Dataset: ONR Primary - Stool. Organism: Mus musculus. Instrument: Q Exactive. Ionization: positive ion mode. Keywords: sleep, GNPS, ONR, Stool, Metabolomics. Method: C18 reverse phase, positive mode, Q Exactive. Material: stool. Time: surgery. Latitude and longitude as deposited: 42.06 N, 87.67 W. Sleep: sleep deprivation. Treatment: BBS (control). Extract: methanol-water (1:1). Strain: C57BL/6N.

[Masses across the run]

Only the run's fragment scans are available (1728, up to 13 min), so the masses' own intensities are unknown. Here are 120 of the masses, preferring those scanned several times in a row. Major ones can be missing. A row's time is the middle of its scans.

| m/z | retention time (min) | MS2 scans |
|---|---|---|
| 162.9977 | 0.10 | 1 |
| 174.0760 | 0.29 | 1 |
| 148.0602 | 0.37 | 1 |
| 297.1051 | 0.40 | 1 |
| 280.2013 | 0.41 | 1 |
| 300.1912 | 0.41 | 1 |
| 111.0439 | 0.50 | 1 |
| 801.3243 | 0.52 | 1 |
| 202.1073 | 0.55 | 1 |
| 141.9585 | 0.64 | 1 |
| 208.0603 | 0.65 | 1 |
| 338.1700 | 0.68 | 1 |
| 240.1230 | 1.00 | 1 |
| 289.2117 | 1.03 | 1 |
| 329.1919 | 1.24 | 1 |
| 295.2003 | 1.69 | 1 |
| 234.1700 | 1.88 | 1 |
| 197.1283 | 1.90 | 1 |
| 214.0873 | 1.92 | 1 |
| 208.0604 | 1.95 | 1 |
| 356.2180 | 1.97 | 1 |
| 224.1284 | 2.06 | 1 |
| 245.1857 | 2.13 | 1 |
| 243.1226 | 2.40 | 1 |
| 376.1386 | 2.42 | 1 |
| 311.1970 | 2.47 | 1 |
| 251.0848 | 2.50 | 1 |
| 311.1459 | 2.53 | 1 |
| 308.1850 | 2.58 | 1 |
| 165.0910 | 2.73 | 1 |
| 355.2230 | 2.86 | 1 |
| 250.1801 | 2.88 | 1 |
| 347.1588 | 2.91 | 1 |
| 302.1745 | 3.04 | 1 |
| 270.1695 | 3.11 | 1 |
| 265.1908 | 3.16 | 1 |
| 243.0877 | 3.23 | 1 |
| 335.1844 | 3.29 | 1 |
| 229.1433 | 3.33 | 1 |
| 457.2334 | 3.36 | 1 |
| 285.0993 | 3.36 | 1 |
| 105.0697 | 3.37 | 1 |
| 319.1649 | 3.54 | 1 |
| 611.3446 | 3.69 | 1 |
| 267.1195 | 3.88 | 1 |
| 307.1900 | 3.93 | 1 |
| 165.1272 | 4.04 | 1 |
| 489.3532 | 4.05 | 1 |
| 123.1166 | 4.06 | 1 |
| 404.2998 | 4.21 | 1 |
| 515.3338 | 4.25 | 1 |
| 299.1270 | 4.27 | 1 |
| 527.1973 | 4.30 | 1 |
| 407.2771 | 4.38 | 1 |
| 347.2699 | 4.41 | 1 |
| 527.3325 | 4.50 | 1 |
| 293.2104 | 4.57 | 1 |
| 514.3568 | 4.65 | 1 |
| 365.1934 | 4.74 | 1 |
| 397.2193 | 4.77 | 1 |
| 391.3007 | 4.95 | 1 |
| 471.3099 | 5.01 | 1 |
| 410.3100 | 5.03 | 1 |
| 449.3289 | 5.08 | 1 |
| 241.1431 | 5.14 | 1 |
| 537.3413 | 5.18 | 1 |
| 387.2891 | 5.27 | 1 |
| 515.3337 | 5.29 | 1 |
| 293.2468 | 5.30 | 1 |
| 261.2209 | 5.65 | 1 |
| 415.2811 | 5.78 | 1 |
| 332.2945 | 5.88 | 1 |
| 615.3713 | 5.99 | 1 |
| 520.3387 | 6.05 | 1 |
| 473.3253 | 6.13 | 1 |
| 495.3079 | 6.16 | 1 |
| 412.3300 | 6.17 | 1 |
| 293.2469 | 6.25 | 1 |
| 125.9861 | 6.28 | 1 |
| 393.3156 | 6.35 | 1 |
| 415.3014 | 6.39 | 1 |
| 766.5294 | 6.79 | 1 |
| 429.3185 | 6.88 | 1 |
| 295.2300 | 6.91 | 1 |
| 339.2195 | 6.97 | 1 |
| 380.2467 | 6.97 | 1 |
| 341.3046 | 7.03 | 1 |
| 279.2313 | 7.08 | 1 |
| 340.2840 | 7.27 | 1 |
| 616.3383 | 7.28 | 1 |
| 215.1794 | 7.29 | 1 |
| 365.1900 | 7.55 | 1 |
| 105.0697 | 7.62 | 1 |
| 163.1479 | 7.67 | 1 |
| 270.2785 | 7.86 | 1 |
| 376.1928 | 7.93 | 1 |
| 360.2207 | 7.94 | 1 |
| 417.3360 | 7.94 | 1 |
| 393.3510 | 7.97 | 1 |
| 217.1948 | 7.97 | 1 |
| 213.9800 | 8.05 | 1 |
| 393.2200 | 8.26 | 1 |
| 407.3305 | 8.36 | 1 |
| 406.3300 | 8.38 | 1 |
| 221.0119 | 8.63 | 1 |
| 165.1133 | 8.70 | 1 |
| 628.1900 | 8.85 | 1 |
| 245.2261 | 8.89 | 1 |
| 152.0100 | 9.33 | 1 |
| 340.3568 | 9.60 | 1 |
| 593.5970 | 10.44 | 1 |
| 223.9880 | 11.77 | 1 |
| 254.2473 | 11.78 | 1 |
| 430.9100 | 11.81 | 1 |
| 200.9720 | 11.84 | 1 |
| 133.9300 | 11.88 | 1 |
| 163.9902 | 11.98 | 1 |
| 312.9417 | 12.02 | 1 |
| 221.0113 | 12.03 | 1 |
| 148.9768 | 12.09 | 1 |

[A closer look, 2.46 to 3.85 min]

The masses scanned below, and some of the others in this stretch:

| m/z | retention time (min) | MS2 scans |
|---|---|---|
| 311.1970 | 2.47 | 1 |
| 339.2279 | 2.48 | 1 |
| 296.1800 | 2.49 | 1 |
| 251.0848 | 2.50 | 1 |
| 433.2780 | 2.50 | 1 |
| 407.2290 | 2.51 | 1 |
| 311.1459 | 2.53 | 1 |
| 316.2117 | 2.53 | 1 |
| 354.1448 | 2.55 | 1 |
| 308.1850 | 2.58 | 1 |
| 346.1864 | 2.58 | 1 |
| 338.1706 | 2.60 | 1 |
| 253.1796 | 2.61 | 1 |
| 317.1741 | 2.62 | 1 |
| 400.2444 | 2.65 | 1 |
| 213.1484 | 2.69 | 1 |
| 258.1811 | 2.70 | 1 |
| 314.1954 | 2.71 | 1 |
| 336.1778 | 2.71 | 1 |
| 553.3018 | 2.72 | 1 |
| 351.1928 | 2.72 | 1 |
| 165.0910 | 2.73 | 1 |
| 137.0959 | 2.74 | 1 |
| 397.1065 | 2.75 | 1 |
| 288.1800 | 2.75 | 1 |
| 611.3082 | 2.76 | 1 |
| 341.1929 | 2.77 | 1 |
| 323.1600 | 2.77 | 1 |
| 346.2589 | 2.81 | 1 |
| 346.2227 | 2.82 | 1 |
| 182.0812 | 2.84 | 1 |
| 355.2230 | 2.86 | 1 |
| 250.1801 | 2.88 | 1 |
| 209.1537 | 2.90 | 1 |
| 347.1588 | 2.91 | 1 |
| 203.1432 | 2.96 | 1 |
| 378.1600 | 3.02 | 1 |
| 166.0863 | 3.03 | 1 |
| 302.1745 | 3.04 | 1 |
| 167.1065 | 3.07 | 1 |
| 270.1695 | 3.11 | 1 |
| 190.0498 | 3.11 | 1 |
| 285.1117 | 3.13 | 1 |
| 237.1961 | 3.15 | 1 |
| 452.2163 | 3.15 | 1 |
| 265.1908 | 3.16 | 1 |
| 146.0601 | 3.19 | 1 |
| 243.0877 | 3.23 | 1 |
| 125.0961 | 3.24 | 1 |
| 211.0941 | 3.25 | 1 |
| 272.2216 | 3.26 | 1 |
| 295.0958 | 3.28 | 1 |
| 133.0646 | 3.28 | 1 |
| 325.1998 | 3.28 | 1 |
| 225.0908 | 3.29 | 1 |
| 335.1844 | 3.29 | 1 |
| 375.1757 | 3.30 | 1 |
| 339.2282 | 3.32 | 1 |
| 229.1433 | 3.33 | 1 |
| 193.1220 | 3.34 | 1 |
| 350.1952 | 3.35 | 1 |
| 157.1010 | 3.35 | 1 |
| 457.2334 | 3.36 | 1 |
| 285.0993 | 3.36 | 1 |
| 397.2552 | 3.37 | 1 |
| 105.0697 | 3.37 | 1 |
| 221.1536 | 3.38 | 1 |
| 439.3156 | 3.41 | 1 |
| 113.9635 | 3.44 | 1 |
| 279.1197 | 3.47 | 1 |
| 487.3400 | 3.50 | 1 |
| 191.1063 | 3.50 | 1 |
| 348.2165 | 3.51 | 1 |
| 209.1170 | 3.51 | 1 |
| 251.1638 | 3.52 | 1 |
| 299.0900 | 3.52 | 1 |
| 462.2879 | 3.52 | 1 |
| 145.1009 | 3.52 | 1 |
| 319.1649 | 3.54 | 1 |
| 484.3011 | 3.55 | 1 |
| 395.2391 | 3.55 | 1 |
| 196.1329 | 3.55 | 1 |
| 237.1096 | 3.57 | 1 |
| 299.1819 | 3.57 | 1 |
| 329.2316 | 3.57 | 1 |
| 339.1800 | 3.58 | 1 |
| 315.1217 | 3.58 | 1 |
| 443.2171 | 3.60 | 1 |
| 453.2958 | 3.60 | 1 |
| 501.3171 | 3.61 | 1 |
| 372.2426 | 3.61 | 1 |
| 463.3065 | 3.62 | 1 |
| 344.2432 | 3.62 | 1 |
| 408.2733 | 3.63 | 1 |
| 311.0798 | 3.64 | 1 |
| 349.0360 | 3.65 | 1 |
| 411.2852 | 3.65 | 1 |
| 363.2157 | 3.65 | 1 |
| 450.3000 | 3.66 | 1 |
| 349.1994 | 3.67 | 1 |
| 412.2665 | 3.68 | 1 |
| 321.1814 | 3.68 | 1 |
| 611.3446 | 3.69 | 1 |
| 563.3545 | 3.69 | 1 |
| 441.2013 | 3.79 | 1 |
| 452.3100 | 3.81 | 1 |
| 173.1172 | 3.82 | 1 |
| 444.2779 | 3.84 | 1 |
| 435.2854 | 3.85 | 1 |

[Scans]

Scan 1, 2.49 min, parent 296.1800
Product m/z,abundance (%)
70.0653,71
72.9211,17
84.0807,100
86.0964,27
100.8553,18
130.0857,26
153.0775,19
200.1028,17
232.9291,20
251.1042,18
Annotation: Small ions: 86.0964 C5H12N+, 84.0807 C5H10N+, 70.0653 C4H8N+. Often a marker: 86.0964 (leucine or isoleucine immonium), 84.0807 (lysine or pipecolate immonium), 70.0653 (proline immonium); isomers are possible.

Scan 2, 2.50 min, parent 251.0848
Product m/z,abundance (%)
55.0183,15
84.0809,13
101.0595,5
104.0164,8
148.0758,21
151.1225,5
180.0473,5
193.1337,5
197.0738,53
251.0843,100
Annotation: The ion is C12H15N2O2S+.
Peak formulas, by exact mass:
  m/z 251.0843 precursor
  m/z 197.0738 C9H13N2OS+ (loss of C3H2O)
  m/z 180.0473 C9H10NOS+ (loss of C3H5NO)
  m/z 151.1225 C9H15N2+ (loss of C3O2S)
  m/z 148.0758 C9H10NO+
  m/z 104.0164 C3H6NOS+
  m/z 101.0595 C5H9O2+
  m/z 84.0809 C5H10N+
  m/z 55.0183 C3H3O+

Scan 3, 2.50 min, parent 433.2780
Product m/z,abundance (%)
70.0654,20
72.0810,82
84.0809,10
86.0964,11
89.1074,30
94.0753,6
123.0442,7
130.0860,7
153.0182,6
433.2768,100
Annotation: Small ions: 130.0860 C6H12NO2+, 123.0442 C7H7O2+, 89.1074 C4H13N2+, 86.0964 C5H12N+, 84.0809 C5H10N+, 72.0810 C4H10N+, 70.0654 C4H8N+. Often a marker: 70.0654 (proline immonium); isomers are possible.

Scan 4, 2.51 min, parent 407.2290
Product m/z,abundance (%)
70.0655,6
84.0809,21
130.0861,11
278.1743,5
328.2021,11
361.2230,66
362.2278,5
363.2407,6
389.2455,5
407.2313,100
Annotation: Neutral losses: CH2O2 to 361.2230. Small ions: 130.0861 C6H12NO2+, 84.0809 C5H10N+, 70.0655 C4H8N+. Often a marker: 84.0809 (lysine or pipecolate immonium); isomers are possible. Ranked ion formulas (unconfirmed): C20H31N4O5+ 0.12.

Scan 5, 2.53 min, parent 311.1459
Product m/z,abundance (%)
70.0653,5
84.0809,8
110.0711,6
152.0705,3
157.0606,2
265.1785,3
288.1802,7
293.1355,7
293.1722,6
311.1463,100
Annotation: Neutral losses: H2O to 293.1355. Small ions: 152.0705 C8H10NO2+, 110.0711 C5H8N3+, 84.0809 C5H10N+, 70.0653 C4H8N+. Often a marker: 110.0711 (histidine immonium), 84.0809 (lysine or pipecolate immonium), 70.0653 (proline immonium); isomers are possible.

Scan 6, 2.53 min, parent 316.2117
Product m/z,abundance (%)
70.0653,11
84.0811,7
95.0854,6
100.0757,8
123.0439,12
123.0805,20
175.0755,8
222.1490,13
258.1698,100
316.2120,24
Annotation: Best ion formula, uncertain: C16H30NO5+.
Peak formulas, by exact mass:
  m/z 316.2120 precursor
  m/z 258.1698 C13H24NO4+ (loss of C3H6O)
  m/z 222.1490 C13H20NO2+
  m/z 123.0805 C8H11O+
  m/z 123.0439 C7H7O2+
  m/z 100.0757 C5H10NO+
  m/z 95.0854 C7H11+
  m/z 84.0811 C5H10N+
  m/z 70.0653 C4H8N+

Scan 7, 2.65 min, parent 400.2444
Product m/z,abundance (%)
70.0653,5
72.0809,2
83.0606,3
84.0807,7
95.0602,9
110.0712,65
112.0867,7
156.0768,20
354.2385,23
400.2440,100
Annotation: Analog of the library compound (CCCCCC(CC)NC(Cc1cnc[nH]1)C(=O)O); mass difference +132.0423, +C5H8O4. (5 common, 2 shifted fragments) That gives C19H33N3O6 ([M+H]+). The scaffold is a hypothesis.
Peak formulas, by exact mass:
  m/z 400.2440 precursor
  m/z 354.2385 C18H32N3O4+ (loss of CH2O2)
  m/z 156.0768 C6H10N3O2+
  m/z 112.0867 C5H10N3+
  m/z 110.0712 C5H8N3+
  m/z 95.0602 C5H7N2+
  m/z 83.0606 C4H7N2+

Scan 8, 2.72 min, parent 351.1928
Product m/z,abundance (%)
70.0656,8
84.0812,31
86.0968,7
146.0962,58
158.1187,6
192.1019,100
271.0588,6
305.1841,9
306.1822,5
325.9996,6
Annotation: Ion C18H27N2O5+, likely [M+H]+ of C18H26N2O5; structure open. Class: Carboxylic acids and derivatives.
Peak formulas, by exact mass:
  m/z 192.1019 C11H14NO2+
  m/z 146.0962 C10H12N+
  m/z 86.0968 C5H12N+
  m/z 84.0812 C5H10N+
  m/z 70.0656 C4H8N+
Candidates for C18H26N2O5 [M+H]+, with the chance of each:
  CC(C)CC(NC(=O)C(C)NC(Cc1ccccc1)C(=O)O)C(=O)O (in silico) 9%
  CCC(C)C(NC(=O)C(C)NC(Cc1ccccc1)C(=O)O)C(=O)O (in silico) 3%
  none of these 88%

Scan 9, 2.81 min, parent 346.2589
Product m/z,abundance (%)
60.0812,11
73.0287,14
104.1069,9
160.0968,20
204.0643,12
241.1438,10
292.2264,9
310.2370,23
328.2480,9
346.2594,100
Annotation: Best ion formula, uncertain: C18H36NO5+.
Peak formulas, by exact mass:
  m/z 346.2594 precursor
  m/z 328.2480 C18H34NO4+ (loss of H2O)
  m/z 310.2370 C18H32NO3+ (loss of 2 H2O)
  m/z 292.2264 C18H30NO2+ (loss of 3 H2O)
  m/z 160.0968 C7H14NO3+
  m/z 104.1069 C5H14NO+
  m/z 73.0287 C3H5O2+
  m/z 60.0812 C3H10N+
Candidates for C18H35NO5 [M+H]+, with the chance of each:
  Broussonetine C, O=C(CCCO)CCCCCCCCCC1NC(CO)C(O)C1O 19%
  CC1NC(CCC(O)CCCCCCC(O)CC(=O)O)CCC1O 8%
  none of these 73%

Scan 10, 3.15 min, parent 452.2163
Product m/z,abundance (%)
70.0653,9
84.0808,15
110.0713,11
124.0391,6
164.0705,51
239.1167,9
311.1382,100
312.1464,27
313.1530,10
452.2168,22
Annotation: Small ions: 124.0391 C6H6NO2+, 110.0713 C5H8N3+, 84.0808 C5H10N+, 70.0653 C4H8N+. Often a marker: 84.0808 (lysine or pipecolate immonium); isomers are possible. Ranked ion formulas (unconfirmed): C17H34N5O7S+ 0.12.

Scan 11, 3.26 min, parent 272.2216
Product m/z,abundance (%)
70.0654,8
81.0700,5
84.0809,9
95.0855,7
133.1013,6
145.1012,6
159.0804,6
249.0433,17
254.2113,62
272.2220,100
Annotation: Ion C15H30NO3+, likely [M+H]+ of C15H29NO3; structure open.
Peak formulas, by exact mass:
  m/z 272.2220 precursor
  m/z 254.2113 C15H28NO2+ (loss of H2O)
  m/z 145.1012 C11H13+
  m/z 133.1013 C10H13+
  m/z 95.0855 C7H11+
  m/z 84.0809 C5H10N+
  m/z 81.0700 C6H9+
  m/z 70.0654 C4H8N+

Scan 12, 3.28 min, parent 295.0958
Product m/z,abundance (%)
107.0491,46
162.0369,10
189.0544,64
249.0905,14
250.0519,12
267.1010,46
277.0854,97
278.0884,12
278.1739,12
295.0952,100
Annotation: The ion is C18H15O4+.
Peak formulas, by exact mass:
  m/z 295.0952 precursor
  m/z 277.0854 C18H13O3+ (loss of H2O)
  m/z 267.1010 C17H15O3+ (loss of CO)
  m/z 249.0905 C17H13O2+ (loss of CH2O2)
  m/z 189.0544 C11H9O3+
  m/z 107.0491 C7H7O+

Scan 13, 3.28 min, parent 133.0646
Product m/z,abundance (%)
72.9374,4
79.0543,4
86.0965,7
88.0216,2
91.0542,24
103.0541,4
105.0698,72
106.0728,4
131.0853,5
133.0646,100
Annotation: The ion is C9H9O+.
Peak formulas, by exact mass:
  m/z 133.0646 precursor
  m/z 105.0698 C8H9+ (loss of CO)
  m/z 103.0541 C8H7+ (loss of CH2O)
  m/z 91.0542 C7H7+ (loss of C2H2O)
  m/z 79.0543 C6H7+ (loss of C3H2O)

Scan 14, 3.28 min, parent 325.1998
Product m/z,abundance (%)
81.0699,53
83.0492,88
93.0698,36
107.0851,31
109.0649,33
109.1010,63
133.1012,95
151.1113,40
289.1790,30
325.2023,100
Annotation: The ion is C18H29O5+. Another ion of the same compound would help confirm this.
Peak formulas, by exact mass:
  m/z 325.2023 precursor
  m/z 289.1790 C18H25O3+ (loss of 2 H2O)
  m/z 151.1113 C10H15O+
  m/z 133.1012 C10H13+
  m/z 109.1010 C8H13+
  m/z 109.0649 C7H9O+
  m/z 107.0851 C8H11+
  m/z 93.0698 C7H9+
  m/z 83.0492 C5H7O+
  m/z 81.0699 C6H9+

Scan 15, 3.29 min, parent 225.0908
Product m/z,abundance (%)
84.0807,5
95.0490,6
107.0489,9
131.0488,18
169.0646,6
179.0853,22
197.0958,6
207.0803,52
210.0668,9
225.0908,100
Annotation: Level 4: C15H13O2+.
Peak formulas, by exact mass:
  m/z 225.0908 precursor
  m/z 210.0668 C14H10O2+•
  m/z 207.0803 C15H11O+ (loss of H2O)
  m/z 197.0958 C14H13O+ (loss of CO)
  m/z 179.0853 C14H11+ (loss of CH2O2)
  m/z 169.0646 C12H9O+ (loss of C3H4O)
  m/z 131.0488 C9H7O+ (loss of C6H6O)
  m/z 107.0489 C7H7O+
  m/z 95.0490 C6H7O+

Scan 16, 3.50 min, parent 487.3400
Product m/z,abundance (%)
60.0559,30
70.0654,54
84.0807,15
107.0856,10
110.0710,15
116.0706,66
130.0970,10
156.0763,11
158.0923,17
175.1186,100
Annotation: Small ions: 158.0923 C6H12N3O2+, 156.0763 C6H10N3O2+, 130.0970 C5H12N3O+, 116.0706 C5H10NO2+, 110.0710 C5H8N3+, 107.0856 C8H11+, 84.0807 C5H10N+, 70.0654 C4H8N+. Often a marker: 84.0807 (lysine or pipecolate immonium), 70.0654 (proline immonium); isomers are possible.

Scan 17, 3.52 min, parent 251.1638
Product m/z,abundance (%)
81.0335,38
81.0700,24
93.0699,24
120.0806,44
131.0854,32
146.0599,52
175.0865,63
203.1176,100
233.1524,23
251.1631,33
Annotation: Neutral losses: H2O to 233.1524. Small ions: 131.0854 C10H11+, 93.0699 C7H9+, 81.0700 C6H9+, 81.0335 C5H5O+.

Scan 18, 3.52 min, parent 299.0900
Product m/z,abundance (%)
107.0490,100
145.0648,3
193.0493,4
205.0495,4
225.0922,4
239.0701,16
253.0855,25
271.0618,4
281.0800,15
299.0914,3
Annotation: Ion C17H15O5+, likely [M+H]+ of C17H14O5; structure open.
Peak formulas, by exact mass:
  m/z 299.0914 precursor
  m/z 281.0800 C17H13O4+ (loss of H2O)
  m/z 253.0855 C16H13O3+ (loss of CH2O2)
  m/z 239.0701 C15H11O3+ (loss of C2H4O2)
  m/z 107.0490 C7H7O+
Candidates for C17H14O5 [M+H]+, with the chance of each:
  O=C1C=C(c2ccc(O)cc2O)C(Cc2ccc(O)cc2)O1 49%
  O=C(O)C=C1c2ccc(O)cc2OC1Cc1ccc(O)cc1 4%
  O=C1OC(Cc2ccc(O)cc2)C(c2ccc(O)cc2)=C1O 3%
  none of these 44%

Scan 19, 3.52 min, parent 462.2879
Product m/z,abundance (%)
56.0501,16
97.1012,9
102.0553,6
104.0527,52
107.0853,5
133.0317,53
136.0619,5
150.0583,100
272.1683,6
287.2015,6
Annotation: Best ion formula, uncertain: C23H44NO6S+.
Peak formulas, by exact mass:
  m/z 272.1683 C14H26NO2S+
  m/z 150.0583 C5H12NO2S+
  m/z 133.0317 C5H9O2S+
  m/z 107.0853 C8H11+
  m/z 104.0527 C4H10NS+
  m/z 102.0553 C4H8NO2+
  m/z 97.1012 C7H13+
  m/z 56.0501 C3H6N+

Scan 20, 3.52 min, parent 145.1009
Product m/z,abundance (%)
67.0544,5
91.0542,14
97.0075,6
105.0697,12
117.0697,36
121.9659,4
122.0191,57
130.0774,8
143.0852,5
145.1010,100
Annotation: The ion is C11H13+.
Peak formulas, by exact mass:
  m/z 145.1010 precursor
  m/z 130.0774 C10H10+•
  m/z 117.0697 C9H9+ (loss of C2H4)
  m/z 105.0697 C8H9+ (loss of C3H4)
  m/z 91.0542 C7H7+ (loss of C4H6)
  m/z 67.0544 C5H7+ (loss of C6H6)
Candidates for C11H14O [M+H-H2O]+, with the chance of each:
  4-methyl-1,2,3,4-tetrahydronaphthalen-1-ol, CC1CCC(O)c2ccccc21 4%
  1-methyl-3,4-dihydro-2H-naphthalen-1-ol, CC1(O)CCCc2ccccc21 4%
  2,2-dimethyl-1,3-dihydroinden-1-ol, CC1(C)Cc2ccccc2C1O 3%
  none of these 89%

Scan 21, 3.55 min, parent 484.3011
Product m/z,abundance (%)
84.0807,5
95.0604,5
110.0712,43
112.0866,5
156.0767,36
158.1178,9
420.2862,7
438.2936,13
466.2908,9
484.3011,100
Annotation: Ion C24H42N3O7+, likely [M+H]+ of C24H41N3O7; structure open. Class: Carboxylic acids and derivatives. A better scan would help confirm this.
Peak formulas, by exact mass:
  m/z 484.3011 precursor
  m/z 466.2908 C24H40N3O6+ (loss of H2O)
  m/z 420.2862 C23H38N3O4+ (loss of CH2O2 + H2O)
  m/z 158.1178 C8H16NO2+
  m/z 156.0767 C6H10N3O2+
  m/z 112.0866 C5H10N3+
  m/z 110.0712 C5H8N3+
  m/z 95.0604 C5H7N2+
  m/z 84.0807 C5H10N+

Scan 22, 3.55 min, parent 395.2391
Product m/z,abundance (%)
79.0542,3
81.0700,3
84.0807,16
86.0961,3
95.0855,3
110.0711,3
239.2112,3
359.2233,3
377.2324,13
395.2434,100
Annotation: Small ions: 110.0711 C5H8N3+, 95.0855 C7H11+, 86.0961 C5H12N+, 84.0807 C5H10N+, 81.0700 C6H9+, 79.0542 C6H7+. Often a marker: 110.0711 (histidine immonium), 86.0961 (leucine or isoleucine immonium), 84.0807 (lysine or pipecolate immonium); isomers are possible.

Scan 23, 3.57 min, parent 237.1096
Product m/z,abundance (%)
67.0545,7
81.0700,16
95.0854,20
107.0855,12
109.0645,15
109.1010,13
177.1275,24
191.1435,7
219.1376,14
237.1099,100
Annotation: Small ions: 109.1010 C8H13+, 109.0645 C7H9O+, 107.0855 C8H11+, 95.0854 C7H11+, 81.0700 C6H9+, 67.0545 C5H7+.

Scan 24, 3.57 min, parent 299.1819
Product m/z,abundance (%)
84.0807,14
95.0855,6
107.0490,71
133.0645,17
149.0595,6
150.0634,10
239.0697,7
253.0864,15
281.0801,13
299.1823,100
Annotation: Small ions: 95.0855 C7H11+, 84.0807 C5H10N+. Often a marker: 84.0807 (lysine or pipecolate immonium); isomers are possible.

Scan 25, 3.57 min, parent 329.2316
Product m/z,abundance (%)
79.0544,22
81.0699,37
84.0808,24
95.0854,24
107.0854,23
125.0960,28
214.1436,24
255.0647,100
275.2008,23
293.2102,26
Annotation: Neutral losses: 2 H2O to 293.2102, 3 H2O to 275.2008. Small ions: 125.0960 C8H13O+, 107.0854 C8H11+, 95.0854 C7H11+, 84.0808 C5H10N+, 81.0699 C6H9+, 79.0544 C6H7+. Often a marker: 84.0808 (lysine or pipecolate immonium); isomers are possible.

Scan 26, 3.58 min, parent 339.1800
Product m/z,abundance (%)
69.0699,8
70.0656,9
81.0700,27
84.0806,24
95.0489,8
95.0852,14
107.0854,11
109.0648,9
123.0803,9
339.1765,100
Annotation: Small ions: 123.0803 C8H11O+, 109.0648 C7H9O+, 107.0854 C8H11+, 95.0852 C7H11+, 95.0489 C6H7O+, 84.0806 C5H10N+, 81.0700 C6H9+, 70.0656 C4H8N+, 69.0699 C5H9+. Often a marker: 84.0806 (lysine or pipecolate immonium), 70.0656 (proline immonium); isomers are possible.

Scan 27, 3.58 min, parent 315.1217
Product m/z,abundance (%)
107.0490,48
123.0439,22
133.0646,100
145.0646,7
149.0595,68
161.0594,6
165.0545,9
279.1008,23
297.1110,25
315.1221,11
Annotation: Ion C18H19O5+, likely [M+H]+ of C18H18O5; structure open. Class: Furanoid lignans.
Peak formulas, by exact mass:
  m/z 315.1221 precursor
  m/z 297.1110 C18H17O4+ (loss of H2O)
  m/z 279.1008 C18H15O3+ (loss of 2 H2O)
  m/z 165.0545 C9H9O3+
  m/z 161.0594 C10H9O2+
  m/z 149.0595 C9H9O2+
  m/z 145.0646 C10H9O+
  m/z 133.0646 C9H9O+
  m/z 123.0439 C7H7O2+
  m/z 107.0490 C7H7O+
Candidates for C18H18O5 [M+H]+, with the chance of each:
  5-Hydroxyenterolactone, O=C1OCC(Cc2cccc(O)c2)C1Cc1cc(O)cc(O)c1 26%
  4'-Hydroxyenterolactone, O=C1OCC(Cc2ccc(O)c(O)c2)C1Cc1cccc(O)c1 10%
  4-Hydroxyenterolactone, O=C1OCC(Cc2cccc(O)c2)C1Cc1ccc(O)c(O)c1 8%
  6'-Hydroxyenterolactone, O=C1OCC(Cc2cc(O)ccc2O)C1Cc1cccc(O)c1 4%
  6-Hydroxyenterolactone, O=C1OCC(Cc2cccc(O)c2)C1Cc1cc(O)ccc1O 4%
  none of these 48%

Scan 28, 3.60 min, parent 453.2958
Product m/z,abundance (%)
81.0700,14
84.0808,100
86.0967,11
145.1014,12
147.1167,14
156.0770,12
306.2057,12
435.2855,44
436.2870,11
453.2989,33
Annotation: Best ion formula, uncertain: C24H41N2O6+. A better scan would help confirm this.
Peak formulas, by exact mass:
  m/z 453.2989 precursor
  m/z 435.2855 C24H39N2O5+ (loss of H2O)
  m/z 306.2057 C18H28NO3+
  m/z 147.1167 C11H15+
  m/z 145.1014 C11H13+
  m/z 86.0967 C5H12N+
  m/z 84.0808 C5H10N+
  m/z 81.0700 C6H9+

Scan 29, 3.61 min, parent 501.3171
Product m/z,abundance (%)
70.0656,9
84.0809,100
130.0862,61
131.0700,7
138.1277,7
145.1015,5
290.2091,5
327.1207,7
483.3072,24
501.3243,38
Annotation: Neutral losses: H2O to 483.3072. Ranked ion formulas (unconfirmed): C25H45N2O8+ 0.52. If right, neutral C25H44N2O8, [M+H]+. Assuming C25H45N2O8+: fragments: 483.3072 C25H43N2O7+, 145.1015 C11H13+, 138.1277 C9H16N+, 131.0700 C6H11O3+, 130.0862 C6H12NO2+, 84.0809 C5H10N+, 70.0656 C4H8N+.

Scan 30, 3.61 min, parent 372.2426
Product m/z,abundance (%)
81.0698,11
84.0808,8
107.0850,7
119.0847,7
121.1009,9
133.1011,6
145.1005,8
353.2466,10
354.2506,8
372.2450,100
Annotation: Best ion formula, uncertain: C25H30N3+.
Peak formulas, by exact mass:
  m/z 372.2450 precursor
  m/z 145.1005 C11H13+
  m/z 133.1011 C10H13+
  m/z 121.1009 C9H13+
  m/z 119.0847 C9H11+
  m/z 107.0850 C8H11+
  m/z 84.0808 C5H10N+
  m/z 81.0698 C6H9+

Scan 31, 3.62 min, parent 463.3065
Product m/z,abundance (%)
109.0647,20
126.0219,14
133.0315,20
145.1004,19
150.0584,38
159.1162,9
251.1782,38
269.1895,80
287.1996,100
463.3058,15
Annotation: Small ions: 159.1162 C12H15+, 109.0647 C7H9O+.

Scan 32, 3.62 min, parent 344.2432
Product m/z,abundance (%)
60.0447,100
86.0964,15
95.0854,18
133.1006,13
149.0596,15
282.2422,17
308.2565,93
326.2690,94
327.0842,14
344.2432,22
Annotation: Best ion formula, uncertain: C18H34NO5+.
Peak formulas, by exact mass:
  m/z 344.2432 precursor
  m/z 282.2422 C17H32NO2+ (loss of CH2O3)
  m/z 149.0596 C9H9O2+
  m/z 133.1006 C10H13+
  m/z 95.0854 C7H11+
  m/z 86.0964 C5H12N+
  m/z 60.0447 C2H6NO+

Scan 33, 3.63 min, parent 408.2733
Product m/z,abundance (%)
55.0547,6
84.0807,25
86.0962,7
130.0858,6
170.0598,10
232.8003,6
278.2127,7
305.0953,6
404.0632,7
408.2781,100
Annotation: Ranked ion formulas (unconfirmed): C23H38NO5+ 0.61. Assuming C23H38NO5+: assigned ions: 170.0598 C11H8NO+, 130.0858 C6H12NO2+, 86.0962 C5H12N+, 84.0807 C5H10N+, 55.0547 C4H7+.

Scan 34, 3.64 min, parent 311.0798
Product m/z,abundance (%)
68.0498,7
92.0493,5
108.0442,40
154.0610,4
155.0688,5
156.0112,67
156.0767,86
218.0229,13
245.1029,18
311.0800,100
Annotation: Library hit: Sulfadimethoxine; C12H14N4O4S; [M+H]+; COc1cc(NS(=O)(=O)c2ccc(N)cc2)nc(OC)n1. Alternative with the same formula: Sulfadoxine (COc1ncnc(NS(=O)(=O)c2ccc(N)cc2)c1OC). Class: Benzenoids > Benzene and substituted derivatives.
Peak formulas, by exact mass:
  m/z 311.0800 precursor
  m/z 245.1029 C12H13N4O2+ (loss of H2O2S)
  m/z 218.0229 C6H8N3O4S+ (loss of C6H7N)
  m/z 156.0767 C6H10N3O2+
  m/z 156.0112 C6H6NO2S+
  m/z 154.0610 C6H8N3O2+
  m/z 108.0442 C6H6NO+
  m/z 92.0493 C6H6N+

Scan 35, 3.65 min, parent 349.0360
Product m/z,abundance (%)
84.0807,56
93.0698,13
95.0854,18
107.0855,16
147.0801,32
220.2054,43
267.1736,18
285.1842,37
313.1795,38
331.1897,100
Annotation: Appears at about the same time as scan 34, and the two masses fit one molecule, C12H14N4O4S, as [M+H]+ there and [M+K]+ here. The ion is then C12H14KN4O4S+.

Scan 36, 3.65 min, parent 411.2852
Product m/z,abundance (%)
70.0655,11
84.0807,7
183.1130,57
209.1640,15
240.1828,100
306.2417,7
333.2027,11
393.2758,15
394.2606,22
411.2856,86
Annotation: Best ion formula, uncertain: C22H39N2O5+. A better scan would help confirm this.
Peak formulas, by exact mass:
  m/z 411.2856 precursor
  m/z 393.2758 C22H37N2O4+ (loss of H2O)
  m/z 306.2417 C19H32NO2+
  m/z 209.1640 C12H21N2O+
  m/z 183.1130 C9H15N2O2+
  m/z 84.0807 C5H10N+
  m/z 70.0655 C4H8N+

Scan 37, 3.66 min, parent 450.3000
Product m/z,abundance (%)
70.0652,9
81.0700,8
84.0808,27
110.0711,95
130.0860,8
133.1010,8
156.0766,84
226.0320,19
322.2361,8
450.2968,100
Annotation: Small ions: 156.0766 C6H10N3O2+, 133.1010 C10H13+, 130.0860 C6H12NO2+, 110.0711 C5H8N3+, 84.0808 C5H10N+, 81.0700 C6H9+, 70.0652 C4H8N+. Often a marker: 110.0711 (histidine immonium), 84.0808 (lysine or pipecolate immonium); isomers are possible.

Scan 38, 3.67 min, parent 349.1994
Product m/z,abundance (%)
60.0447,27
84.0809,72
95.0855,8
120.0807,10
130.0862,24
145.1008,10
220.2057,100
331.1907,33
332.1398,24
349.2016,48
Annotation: Small ions: 145.1008 C11H13+, 130.0862 C6H12NO2+, 120.0807 C8H10N+, 95.0855 C7H11+, 84.0809 C5H10N+, 60.0447 C2H6NO+. Often a marker: 84.0809 (lysine or pipecolate immonium); isomers are possible.

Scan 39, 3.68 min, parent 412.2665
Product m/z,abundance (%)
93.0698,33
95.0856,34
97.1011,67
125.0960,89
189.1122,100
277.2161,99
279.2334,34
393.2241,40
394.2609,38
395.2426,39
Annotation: Small ions: 125.0960 C8H13O+, 97.1011 C7H13+, 95.0856 C7H11+, 93.0698 C7H9+. Ranked ion formulas (unconfirmed): C20H39NNaO6+ 0.12.

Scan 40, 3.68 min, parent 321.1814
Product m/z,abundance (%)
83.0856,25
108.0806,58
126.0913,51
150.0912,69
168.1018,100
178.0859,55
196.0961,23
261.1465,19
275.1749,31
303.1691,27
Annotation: Best ion formula, uncertain: C17H25N2O4+. A better scan would help confirm this.
Peak formulas, by exact mass:
  m/z 303.1691 C17H23N2O3+ (loss of H2O)
  m/z 275.1749 C16H23N2O2+ (loss of CH2O2)
  m/z 196.0961 C10H14NO3+
  m/z 178.0859 C10H12NO2+
  m/z 168.1018 C9H14NO2+
  m/z 150.0912 C9H12NO+
  m/z 126.0913 C7H12NO+
  m/z 108.0806 C7H10N+
  m/z 83.0856 C6H11+

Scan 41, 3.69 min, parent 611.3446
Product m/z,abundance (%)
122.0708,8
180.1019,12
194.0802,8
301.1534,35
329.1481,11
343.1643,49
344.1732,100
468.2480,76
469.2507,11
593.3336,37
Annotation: Ion C33H47N4O7+, likely [M+H]+ of C33H46N4O7; structure open. Class: Tetrapyrroles and derivatives.
Peak formulas, by exact mass:
  m/z 593.3336 C33H45N4O6+ (loss of H2O)
  m/z 468.2480 C26H34N3O5+
  m/z 344.1732 C19H24N2O4+•
  m/z 343.1643 C19H23N2O4+
  m/z 329.1481 C18H21N2O4+
  m/z 301.1534 C17H21N2O3+
  m/z 194.0802 C10H12NO3+
  m/z 180.1019 C10H14NO2+
  m/z 122.0708 C6H8N3+

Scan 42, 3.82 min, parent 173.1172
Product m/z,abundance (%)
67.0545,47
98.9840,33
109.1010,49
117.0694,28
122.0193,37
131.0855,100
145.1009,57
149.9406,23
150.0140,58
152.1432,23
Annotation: Neutral losses: CH2O2 + H2O to 109.1010. Small ions: 109.1010 C8H13+, 67.0545 C5H7+.

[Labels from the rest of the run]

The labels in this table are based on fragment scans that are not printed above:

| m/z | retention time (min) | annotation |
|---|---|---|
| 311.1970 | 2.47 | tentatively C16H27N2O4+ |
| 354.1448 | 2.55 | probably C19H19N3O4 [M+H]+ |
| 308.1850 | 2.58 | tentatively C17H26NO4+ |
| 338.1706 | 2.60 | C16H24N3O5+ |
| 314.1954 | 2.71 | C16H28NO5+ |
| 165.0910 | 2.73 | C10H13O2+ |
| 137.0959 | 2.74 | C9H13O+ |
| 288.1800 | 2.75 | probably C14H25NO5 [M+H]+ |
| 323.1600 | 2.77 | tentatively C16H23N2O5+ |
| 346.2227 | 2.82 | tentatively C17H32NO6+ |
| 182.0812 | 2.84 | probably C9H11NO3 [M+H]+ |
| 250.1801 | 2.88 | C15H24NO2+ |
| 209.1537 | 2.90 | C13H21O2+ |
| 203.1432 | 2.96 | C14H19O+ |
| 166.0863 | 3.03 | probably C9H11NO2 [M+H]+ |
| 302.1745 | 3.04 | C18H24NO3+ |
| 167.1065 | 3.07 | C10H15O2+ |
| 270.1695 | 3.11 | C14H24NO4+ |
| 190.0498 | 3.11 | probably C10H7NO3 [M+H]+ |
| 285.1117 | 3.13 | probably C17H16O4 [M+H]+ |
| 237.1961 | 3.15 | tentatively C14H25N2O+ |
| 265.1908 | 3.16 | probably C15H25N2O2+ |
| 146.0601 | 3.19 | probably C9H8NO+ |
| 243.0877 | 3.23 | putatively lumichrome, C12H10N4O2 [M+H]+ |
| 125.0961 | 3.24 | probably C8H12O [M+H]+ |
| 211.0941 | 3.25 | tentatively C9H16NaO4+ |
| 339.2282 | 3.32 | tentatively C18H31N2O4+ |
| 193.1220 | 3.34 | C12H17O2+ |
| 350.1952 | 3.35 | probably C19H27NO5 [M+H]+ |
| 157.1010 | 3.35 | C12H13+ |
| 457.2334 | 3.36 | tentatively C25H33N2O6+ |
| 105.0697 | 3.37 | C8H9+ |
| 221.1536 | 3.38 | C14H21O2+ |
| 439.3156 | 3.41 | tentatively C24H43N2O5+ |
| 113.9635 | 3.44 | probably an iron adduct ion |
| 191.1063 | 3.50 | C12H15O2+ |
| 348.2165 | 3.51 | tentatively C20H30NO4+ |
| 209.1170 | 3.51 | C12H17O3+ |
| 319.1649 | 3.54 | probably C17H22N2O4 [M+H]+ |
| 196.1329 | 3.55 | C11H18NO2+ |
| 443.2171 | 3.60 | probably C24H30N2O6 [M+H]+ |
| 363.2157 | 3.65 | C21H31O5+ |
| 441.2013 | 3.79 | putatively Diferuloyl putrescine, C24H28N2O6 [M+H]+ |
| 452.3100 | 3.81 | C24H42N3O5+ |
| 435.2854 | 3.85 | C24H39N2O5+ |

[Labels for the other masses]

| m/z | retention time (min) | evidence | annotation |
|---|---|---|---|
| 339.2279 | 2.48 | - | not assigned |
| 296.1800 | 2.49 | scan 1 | not assigned |
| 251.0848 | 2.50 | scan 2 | C12H15N2O2S+ |
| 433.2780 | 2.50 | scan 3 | not assigned |
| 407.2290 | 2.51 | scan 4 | not assigned |
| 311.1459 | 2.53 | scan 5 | not assigned |
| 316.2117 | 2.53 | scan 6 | tentatively C16H30NO5+ |
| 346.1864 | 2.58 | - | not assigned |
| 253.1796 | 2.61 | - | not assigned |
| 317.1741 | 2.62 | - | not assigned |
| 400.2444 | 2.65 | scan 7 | probably C19H33N3O6 [M+H]+ |
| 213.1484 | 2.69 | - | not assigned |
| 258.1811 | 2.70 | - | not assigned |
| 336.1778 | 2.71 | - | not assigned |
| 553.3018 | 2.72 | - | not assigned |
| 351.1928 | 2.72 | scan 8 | probably C18H26N2O5 [M+H]+ |
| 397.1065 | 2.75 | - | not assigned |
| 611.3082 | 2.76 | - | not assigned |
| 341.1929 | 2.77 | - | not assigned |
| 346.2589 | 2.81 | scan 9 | tentatively C18H36NO5+ |
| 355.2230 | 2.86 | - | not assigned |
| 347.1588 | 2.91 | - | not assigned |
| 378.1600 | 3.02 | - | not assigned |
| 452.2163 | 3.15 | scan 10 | not assigned |
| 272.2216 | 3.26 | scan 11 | probably C15H29NO3 [M+H]+ |
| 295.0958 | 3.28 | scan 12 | C18H15O4+ |
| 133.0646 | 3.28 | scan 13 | C9H9O+ |
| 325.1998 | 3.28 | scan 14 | probably C18H29O5+ |
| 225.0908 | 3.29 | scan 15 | C15H13O2+ |
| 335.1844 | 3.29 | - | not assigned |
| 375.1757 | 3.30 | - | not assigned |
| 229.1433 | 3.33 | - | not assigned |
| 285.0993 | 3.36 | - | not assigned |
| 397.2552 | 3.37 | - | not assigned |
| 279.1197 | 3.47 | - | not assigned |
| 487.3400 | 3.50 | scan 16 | not assigned |
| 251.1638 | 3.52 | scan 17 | not assigned |
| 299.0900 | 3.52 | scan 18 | probably C17H14O5 [M+H]+ |
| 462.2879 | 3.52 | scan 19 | tentatively C23H44NO6S+ |
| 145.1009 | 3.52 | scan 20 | C11H13+ |
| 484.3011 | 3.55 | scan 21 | probably C24H41N3O7 [M+H]+ |
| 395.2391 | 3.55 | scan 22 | not assigned |
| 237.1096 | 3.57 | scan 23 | not assigned |
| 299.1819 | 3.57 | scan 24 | not assigned |
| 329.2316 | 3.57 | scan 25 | not assigned |
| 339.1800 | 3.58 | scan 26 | not assigned |
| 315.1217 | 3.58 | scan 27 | probably C18H18O5 [M+H]+ |
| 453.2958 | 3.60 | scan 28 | tentatively C24H41N2O6+ |
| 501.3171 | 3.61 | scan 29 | not assigned |
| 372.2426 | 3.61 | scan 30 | tentatively C25H30N3+ |
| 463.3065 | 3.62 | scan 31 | not assigned |
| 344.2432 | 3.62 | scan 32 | tentatively C18H34NO5+ |
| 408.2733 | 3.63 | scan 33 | not assigned |
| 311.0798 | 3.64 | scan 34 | putatively Sulfadimethoxine or an isomer, C12H14N4O4S [M+H]+, often an added standard |
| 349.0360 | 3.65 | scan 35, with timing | probably [M+K]+ of the molecule that gives 311.0798 (putatively Sulfadimethoxine or an isomer), often an added standard |
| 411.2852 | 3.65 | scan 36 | tentatively C22H39N2O5+ |
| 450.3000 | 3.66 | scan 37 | not assigned |
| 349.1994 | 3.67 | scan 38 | not assigned |
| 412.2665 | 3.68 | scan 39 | not assigned |
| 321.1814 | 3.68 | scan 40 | tentatively C17H25N2O4+ |
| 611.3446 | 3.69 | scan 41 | probably C33H46N4O7 [M+H]+ |
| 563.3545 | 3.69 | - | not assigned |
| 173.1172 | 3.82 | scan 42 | not assigned |
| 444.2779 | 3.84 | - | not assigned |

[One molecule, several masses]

- At 3.64 min, 2 masses probably come from one molecule, putatively Sulfadimethoxine or an isomer (C12H14N4O4S), often an added standard: 311.0798 [M+H]+ and 349.0360 [M+K]+.